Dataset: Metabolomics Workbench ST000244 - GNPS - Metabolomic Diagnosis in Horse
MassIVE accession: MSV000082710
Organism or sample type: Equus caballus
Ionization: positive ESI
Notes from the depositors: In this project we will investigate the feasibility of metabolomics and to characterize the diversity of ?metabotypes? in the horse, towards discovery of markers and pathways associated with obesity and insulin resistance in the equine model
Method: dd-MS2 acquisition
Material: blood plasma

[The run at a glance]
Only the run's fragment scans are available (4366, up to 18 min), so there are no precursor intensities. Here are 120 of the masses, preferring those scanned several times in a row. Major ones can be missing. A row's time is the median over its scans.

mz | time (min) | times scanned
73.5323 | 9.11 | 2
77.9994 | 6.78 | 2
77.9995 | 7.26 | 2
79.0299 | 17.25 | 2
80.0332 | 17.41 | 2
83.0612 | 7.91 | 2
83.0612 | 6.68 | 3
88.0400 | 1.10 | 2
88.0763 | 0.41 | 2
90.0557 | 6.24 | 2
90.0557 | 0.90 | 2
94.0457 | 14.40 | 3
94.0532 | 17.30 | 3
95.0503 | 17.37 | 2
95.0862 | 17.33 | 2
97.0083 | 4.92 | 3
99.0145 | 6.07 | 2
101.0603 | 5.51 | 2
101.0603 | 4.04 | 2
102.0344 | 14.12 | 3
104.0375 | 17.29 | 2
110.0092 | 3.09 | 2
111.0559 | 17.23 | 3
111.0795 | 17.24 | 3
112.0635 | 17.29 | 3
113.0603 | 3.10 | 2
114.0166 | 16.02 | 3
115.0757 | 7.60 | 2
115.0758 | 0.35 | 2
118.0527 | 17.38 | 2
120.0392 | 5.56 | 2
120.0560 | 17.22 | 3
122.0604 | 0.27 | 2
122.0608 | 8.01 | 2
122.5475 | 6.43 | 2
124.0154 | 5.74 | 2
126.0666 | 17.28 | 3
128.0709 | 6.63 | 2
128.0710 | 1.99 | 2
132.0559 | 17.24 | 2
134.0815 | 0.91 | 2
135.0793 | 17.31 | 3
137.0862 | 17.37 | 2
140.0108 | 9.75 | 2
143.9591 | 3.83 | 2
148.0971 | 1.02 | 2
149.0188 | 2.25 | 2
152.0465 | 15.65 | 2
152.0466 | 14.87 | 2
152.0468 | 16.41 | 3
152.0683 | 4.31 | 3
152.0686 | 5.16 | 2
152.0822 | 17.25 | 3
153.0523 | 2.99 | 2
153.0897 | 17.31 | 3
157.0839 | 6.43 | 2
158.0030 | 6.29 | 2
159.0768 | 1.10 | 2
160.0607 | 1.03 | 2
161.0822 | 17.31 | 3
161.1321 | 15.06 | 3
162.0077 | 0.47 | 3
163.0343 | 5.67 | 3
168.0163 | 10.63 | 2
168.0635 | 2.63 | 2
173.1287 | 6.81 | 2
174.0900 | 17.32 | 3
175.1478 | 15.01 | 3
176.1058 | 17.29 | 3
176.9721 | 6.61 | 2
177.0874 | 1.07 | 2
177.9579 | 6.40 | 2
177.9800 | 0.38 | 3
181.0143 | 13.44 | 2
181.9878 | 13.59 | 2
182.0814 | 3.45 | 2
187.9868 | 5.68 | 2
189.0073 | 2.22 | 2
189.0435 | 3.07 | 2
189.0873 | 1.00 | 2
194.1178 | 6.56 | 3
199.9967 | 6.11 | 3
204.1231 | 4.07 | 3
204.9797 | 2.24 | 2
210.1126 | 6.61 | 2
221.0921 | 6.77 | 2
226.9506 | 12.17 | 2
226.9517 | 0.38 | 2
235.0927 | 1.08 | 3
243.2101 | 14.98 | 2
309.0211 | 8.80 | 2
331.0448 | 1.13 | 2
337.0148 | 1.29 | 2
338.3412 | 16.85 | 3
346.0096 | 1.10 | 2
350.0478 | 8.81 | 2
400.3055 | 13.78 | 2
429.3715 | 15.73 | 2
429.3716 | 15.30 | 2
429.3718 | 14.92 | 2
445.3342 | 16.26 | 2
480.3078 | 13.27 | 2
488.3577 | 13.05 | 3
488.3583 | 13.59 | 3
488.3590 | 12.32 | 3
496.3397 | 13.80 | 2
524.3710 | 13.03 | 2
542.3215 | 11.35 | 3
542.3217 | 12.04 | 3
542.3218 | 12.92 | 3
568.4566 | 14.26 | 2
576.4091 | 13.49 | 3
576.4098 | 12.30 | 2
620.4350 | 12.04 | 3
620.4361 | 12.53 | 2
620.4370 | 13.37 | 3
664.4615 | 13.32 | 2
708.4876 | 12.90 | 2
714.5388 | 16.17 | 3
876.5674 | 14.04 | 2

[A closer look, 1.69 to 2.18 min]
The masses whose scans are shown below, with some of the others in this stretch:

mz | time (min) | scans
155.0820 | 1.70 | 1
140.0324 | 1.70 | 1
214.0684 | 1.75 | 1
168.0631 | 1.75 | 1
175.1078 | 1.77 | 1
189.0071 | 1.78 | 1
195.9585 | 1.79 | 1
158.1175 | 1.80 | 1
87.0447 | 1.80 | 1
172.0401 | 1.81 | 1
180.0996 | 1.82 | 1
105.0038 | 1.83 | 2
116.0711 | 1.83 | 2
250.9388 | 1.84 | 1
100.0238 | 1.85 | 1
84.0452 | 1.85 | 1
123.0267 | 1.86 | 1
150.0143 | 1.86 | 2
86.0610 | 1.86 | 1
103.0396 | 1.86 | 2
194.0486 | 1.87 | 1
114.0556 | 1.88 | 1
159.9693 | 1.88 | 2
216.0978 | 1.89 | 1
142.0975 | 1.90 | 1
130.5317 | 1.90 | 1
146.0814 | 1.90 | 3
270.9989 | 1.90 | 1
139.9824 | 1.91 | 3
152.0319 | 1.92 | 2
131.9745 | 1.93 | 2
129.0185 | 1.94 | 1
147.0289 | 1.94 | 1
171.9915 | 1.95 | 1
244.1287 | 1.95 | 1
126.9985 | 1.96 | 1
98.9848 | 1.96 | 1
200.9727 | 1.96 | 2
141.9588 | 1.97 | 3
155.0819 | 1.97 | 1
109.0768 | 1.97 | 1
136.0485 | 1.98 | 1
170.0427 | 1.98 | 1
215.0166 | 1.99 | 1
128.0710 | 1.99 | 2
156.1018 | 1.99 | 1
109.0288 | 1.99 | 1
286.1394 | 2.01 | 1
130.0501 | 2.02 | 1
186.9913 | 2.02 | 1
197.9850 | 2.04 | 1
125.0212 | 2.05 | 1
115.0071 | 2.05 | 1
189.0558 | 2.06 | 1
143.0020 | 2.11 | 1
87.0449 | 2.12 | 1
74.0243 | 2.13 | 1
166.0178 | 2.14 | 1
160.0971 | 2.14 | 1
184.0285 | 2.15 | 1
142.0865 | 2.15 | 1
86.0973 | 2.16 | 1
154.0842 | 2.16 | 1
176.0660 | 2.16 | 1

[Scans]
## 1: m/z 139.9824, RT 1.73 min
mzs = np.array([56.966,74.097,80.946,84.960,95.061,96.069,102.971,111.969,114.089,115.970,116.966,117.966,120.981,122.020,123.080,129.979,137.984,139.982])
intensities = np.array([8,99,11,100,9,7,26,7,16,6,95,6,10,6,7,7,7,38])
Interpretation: Reads as inorganic or metal-containing ion.

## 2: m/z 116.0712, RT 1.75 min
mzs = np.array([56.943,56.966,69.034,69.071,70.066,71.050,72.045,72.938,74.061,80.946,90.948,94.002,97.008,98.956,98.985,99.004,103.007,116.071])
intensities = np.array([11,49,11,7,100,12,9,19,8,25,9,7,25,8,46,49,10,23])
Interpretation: C5H10NO2+; most likely C5H9NO2 as [M+H]+. No structure assigned. Some main peaks are unassigned, so the spectrum may be mixed.

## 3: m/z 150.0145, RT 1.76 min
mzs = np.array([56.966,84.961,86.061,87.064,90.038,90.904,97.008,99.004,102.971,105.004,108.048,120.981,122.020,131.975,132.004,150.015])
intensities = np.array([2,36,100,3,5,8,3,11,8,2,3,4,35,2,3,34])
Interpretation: Reads as inorganic or metal-containing ion. A better scan would help confirm this.

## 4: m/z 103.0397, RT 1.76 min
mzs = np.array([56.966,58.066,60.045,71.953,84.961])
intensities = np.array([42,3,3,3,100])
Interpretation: C4H7O3+; most likely C4H6O3 as [M+H]+. No structure assigned. Some main peaks are unassigned, so the spectrum may be mixed.

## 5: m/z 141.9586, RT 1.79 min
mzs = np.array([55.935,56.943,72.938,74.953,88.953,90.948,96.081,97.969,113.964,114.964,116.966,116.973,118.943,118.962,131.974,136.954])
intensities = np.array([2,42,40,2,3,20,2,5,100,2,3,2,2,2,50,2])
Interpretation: Reads as inorganic or metal-containing ion.

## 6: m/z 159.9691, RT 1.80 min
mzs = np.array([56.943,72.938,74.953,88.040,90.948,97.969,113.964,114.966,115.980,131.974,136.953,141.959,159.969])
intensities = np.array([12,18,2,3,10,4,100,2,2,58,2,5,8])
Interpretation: Reads as inorganic or metal-containing ion.

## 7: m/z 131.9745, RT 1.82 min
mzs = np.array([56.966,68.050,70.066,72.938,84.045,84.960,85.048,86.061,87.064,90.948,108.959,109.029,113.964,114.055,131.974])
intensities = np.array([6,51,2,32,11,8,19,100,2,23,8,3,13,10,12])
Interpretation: Precursor loses H2O to 113.964. Formula: undetermined. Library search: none.

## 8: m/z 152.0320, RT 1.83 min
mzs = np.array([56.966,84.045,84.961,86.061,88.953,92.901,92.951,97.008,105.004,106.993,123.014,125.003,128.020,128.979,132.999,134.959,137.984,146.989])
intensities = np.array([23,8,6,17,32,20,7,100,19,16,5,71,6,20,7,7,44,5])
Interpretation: By mass alone: 84.045 C4H6NO+. Formula: undetermined. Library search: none.

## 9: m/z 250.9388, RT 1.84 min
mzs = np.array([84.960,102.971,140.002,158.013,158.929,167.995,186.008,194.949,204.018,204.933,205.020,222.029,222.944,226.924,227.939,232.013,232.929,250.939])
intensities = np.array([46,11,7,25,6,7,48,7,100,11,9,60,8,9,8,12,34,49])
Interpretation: Precursor loses H2O to 232.929, CH2O2 to 204.933. Formula: undetermined. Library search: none.

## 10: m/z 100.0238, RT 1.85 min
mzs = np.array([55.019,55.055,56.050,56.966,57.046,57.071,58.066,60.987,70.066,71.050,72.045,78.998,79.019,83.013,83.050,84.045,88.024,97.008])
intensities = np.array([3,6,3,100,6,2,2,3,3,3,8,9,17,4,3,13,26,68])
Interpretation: Formula: undetermined. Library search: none.

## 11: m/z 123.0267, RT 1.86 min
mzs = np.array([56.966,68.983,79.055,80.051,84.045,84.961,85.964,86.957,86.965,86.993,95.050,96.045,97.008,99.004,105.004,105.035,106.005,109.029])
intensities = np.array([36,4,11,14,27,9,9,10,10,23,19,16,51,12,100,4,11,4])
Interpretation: Formula: undetermined. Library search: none.

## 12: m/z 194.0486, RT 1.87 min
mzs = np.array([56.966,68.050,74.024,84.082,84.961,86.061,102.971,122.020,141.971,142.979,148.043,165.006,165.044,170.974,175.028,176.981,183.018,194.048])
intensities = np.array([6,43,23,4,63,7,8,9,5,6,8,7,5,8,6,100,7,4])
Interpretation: By mass alone: 86.061 C4H8NO+, 74.024 C2H4NO2+, 68.050 C4H6N+. Formula: undetermined. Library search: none.

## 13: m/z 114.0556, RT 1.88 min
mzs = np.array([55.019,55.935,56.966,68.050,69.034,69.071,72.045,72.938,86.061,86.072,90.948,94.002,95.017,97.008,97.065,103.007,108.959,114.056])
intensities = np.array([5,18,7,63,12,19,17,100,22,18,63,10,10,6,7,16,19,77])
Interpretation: Composition C5H8NO2+; not identified further.

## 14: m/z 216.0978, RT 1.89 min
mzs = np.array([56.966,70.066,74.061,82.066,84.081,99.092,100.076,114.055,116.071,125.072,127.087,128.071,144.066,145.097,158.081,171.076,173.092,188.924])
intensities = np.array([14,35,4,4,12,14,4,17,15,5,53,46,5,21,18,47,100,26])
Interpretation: C8H14N3O4+; most likely C8H13N3O4 as [M+H]+. No structure assigned. Class: Carboxylic acids and derivatives.
Peak assignments: 173.092: C7H13N2O3+; 171.076: C7H11N2O3+; 158.081: C7H12NO3+; 145.097: C6H13N2O2+; 144.066: C6H10NO3+; 128.071: C6H10NO2+; 127.087: C6H11N2O+; 125.072: C6H9N2O+; 116.071: C5H10NO2+; 114.055: C5H8NO2+; 100.076: C5H10NO+; 99.092: C5H11N2+; 84.081: C5H10N+; 74.061: C3H8NO+; 70.066: C4H8N+

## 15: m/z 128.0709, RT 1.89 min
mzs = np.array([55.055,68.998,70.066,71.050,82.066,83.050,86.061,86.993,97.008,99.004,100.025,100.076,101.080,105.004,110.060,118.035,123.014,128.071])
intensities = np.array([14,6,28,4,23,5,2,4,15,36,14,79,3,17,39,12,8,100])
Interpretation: Composition C6H10NO2+; not identified further.
Chance of each structure: Allysine, NC(CCCC=O)C(=O)O as [M+H-H2O]+: 0.10; 4-amino-5-oxohexanoic acid, CC(=O)C(N)CCC(=O)O as [M+H-H2O]+: 0.04; 8-oxa-3-azabicyclo[3.2.1]octan-2-one, O=C1NCC2CCC1O2 as [M+H]+: 0.04; 5-oxo-leucine, CC(C=O)CC(N)C(=O)O as [M+H-H2O]+: 0.04; something else: 0.78
Peak assignments: 128.071: C6H10NO2+ precursor; 110.060: C6H8NO+; 100.076: C5H10NO+; 83.050: C5H7O+; 82.066: C5H8N+; 71.050: C4H7O+; 70.066: C4H8N+; 68.998: C3HO2+; 55.055: C4H7+

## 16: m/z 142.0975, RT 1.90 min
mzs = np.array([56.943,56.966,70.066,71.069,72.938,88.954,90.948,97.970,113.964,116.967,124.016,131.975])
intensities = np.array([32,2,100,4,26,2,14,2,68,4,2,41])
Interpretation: Composition C6H12N3O+; not identified further. Some main peaks are unassigned, so the spectrum may be mixed.

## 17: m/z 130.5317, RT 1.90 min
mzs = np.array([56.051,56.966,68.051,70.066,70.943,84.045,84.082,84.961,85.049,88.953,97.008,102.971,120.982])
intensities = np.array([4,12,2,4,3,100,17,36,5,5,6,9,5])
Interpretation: Formula: undetermined. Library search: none.

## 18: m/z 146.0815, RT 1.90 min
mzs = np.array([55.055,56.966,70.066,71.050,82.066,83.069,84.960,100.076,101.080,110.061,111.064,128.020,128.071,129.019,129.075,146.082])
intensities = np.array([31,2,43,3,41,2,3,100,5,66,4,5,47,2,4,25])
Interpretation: C6H12NO3+; most likely C6H11NO3 as [M+H]+. No structure assigned.
Peak assignments: 146.082: C6H12NO3+ precursor; 128.071: C6H10NO2+; 110.061: C6H8NO+; 100.076: C5H10NO+; 82.066: C5H8N+; 70.066: C4H8N+; 55.055: C4H7+

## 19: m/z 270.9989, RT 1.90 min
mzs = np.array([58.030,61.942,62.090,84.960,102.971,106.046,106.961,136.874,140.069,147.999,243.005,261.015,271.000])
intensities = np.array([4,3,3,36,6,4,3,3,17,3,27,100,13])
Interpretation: Likely calcium adduct ion: CaC6H7N4O6+.

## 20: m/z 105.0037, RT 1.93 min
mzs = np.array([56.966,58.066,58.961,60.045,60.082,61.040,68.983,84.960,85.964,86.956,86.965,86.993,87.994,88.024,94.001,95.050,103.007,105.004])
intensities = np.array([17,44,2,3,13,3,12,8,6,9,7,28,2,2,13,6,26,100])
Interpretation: Precursor loses H2O to 86.993, 2 H2O to 68.983. Formula: undetermined. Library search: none.

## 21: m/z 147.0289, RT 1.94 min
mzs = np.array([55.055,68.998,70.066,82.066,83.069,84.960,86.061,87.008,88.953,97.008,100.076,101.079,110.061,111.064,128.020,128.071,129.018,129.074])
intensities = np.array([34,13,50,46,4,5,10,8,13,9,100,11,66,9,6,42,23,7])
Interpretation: Precursor loses H2O to 129.018. By mass alone: 87.008 C3H3O3+. Formula: undetermined. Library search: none.

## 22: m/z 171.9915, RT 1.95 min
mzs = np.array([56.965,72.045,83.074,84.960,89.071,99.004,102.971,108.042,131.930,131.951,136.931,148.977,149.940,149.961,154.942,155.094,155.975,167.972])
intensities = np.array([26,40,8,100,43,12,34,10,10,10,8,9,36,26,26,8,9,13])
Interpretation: Reads as inorganic or metal-containing ion.

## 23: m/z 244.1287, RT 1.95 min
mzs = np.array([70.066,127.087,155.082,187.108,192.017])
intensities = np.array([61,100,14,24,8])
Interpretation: Tentatively Gly-Pro-Ala, CC(NC(=O)C1CCCN1C(=O)CN)C(=O)O or a related isomer (C10H17N3O4, [M+H]+). Class: Polypeptides.
Peak assignments: 187.108: C8H15N2O3+; 155.082: C7H11N2O2+; 127.087: C6H11N2O+; 70.066: C4H8N+

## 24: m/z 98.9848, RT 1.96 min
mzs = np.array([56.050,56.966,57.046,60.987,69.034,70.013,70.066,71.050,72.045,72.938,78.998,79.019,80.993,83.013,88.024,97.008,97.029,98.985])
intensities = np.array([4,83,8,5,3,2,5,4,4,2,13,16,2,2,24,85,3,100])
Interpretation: Formula: undetermined. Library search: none.

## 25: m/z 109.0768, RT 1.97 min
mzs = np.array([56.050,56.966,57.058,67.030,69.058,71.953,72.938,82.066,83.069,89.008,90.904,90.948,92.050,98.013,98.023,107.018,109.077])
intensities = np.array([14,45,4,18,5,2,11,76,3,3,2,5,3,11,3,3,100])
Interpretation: Ion formula probably C6H9N2+. Possibly formed in the source.
Peak assignments: 109.077: C6H9N2+ precursor; 92.050: C6H6N+; 82.066: C5H8N+; 67.030: C3H3N2+; 56.050: C3H6N+

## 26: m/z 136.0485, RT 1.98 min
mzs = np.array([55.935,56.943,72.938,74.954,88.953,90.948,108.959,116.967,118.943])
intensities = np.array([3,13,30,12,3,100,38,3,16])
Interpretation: Ion formula probably C4H7N3NaO+. Another ion of the same compound would help confirm this. Some main peaks are unassigned, so the spectrum may be mixed.

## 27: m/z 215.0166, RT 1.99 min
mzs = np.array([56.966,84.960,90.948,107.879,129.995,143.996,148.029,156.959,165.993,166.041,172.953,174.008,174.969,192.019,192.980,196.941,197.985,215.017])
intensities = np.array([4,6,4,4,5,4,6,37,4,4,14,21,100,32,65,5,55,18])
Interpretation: Reads as inorganic or metal-containing ion.

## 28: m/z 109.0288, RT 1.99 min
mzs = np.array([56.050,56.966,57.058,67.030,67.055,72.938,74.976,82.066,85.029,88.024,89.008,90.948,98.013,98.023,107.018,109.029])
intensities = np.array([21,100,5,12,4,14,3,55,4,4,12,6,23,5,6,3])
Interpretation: By mass alone: 67.030 C3H3N2+. Formula: undetermined. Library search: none.

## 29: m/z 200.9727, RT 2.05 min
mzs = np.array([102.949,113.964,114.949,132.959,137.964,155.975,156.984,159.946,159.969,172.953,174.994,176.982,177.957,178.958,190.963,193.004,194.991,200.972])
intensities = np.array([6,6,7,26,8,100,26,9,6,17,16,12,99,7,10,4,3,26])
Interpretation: Reads as inorganic or metal-containing ion.

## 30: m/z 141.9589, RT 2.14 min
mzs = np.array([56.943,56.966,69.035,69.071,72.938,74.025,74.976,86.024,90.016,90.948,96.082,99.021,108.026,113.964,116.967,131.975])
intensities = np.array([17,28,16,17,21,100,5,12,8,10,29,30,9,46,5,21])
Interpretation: Reads as inorganic or metal-containing ion. A better scan would help confirm this.

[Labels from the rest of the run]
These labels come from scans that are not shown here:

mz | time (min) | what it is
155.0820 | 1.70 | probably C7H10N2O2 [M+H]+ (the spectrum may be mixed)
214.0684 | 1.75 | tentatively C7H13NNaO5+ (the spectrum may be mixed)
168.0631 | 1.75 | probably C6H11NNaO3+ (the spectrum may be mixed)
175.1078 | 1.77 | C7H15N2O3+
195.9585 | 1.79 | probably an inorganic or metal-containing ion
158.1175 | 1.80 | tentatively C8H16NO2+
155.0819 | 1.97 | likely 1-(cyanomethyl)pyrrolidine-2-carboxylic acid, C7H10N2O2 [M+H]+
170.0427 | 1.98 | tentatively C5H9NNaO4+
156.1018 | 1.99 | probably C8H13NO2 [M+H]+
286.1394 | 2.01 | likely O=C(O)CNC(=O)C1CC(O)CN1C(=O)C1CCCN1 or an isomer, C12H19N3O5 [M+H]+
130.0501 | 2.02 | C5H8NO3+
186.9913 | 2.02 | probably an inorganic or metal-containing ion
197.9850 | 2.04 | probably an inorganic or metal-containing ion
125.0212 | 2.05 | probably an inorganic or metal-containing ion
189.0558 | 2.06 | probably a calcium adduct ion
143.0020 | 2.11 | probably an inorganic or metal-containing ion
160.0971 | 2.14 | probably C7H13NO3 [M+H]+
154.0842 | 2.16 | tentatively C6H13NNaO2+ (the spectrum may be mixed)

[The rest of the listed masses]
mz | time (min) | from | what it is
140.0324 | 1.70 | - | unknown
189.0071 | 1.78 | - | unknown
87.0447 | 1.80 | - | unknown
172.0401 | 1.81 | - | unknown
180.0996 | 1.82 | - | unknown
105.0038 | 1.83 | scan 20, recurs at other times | unknown (perhaps background, or a peak's tail)
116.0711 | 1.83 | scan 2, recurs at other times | probably C5H9NO2 [M+H]+ (the spectrum may be mixed) (perhaps background, or a peak's tail)
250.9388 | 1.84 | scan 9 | unknown
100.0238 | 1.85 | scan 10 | unknown
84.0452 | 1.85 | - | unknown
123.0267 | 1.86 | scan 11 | unknown
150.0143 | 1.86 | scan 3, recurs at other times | probably an inorganic or metal-containing ion (perhaps background, or a peak's tail)
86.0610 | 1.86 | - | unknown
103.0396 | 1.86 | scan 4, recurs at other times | probably C4H6O3 [M+H]+ (the spectrum may be mixed) (perhaps background, or a peak's tail)
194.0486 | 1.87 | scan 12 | unknown
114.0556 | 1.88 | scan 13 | probably C5H8NO2+
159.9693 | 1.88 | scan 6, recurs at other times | probably an inorganic or metal-containing ion (perhaps background, or a peak's tail)
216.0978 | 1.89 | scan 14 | probably C8H13N3O4 [M+H]+
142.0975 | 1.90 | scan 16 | probably C6H12N3O+ (the spectrum may be mixed)
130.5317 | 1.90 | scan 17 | unknown
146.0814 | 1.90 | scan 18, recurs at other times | probably C6H11NO3 [M+H]+ (perhaps background, or a peak's tail)
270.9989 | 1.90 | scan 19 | probably a calcium adduct ion
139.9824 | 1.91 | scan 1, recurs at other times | probably an inorganic or metal-containing ion (perhaps background, or a peak's tail)
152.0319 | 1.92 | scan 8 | unknown
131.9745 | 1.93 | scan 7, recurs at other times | unknown (perhaps background, or a peak's tail)
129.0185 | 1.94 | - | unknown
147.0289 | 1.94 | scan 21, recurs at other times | unknown (perhaps background, or a peak's tail)
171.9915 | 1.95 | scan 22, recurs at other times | probably an inorganic or metal-containing ion (perhaps background, or a peak's tail)
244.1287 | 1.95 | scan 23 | tentatively Gly-Pro-Ala or an isomer, C10H17N3O4 [M+H]+
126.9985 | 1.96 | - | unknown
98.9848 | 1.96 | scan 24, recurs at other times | unknown (perhaps background, or a peak's tail)
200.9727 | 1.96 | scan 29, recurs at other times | probably an inorganic or metal-containing ion (perhaps background, or a peak's tail)
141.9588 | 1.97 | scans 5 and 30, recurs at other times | probably an inorganic or metal-containing ion (perhaps background, or a peak's tail)
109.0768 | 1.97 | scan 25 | tentatively C6H9N2+
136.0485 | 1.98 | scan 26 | tentatively C4H7N3NaO+ (the spectrum may be mixed)
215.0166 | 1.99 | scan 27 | probably an inorganic or metal-containing ion
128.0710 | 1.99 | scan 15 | C6H10NO2+
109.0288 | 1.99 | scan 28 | unknown
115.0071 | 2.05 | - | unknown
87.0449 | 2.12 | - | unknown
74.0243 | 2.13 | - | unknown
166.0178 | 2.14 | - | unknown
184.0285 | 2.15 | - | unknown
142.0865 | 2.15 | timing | probably [M+H-H2O]+ of the molecule that gives 160.0971 (C7H13NO3)
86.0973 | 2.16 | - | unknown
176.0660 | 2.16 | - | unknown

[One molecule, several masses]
- At 2.14 min, 2 masses probably come from one molecule, C7H13NO3: 160.0971 [M+H]+ and 142.0865 [M+H-H2O]+.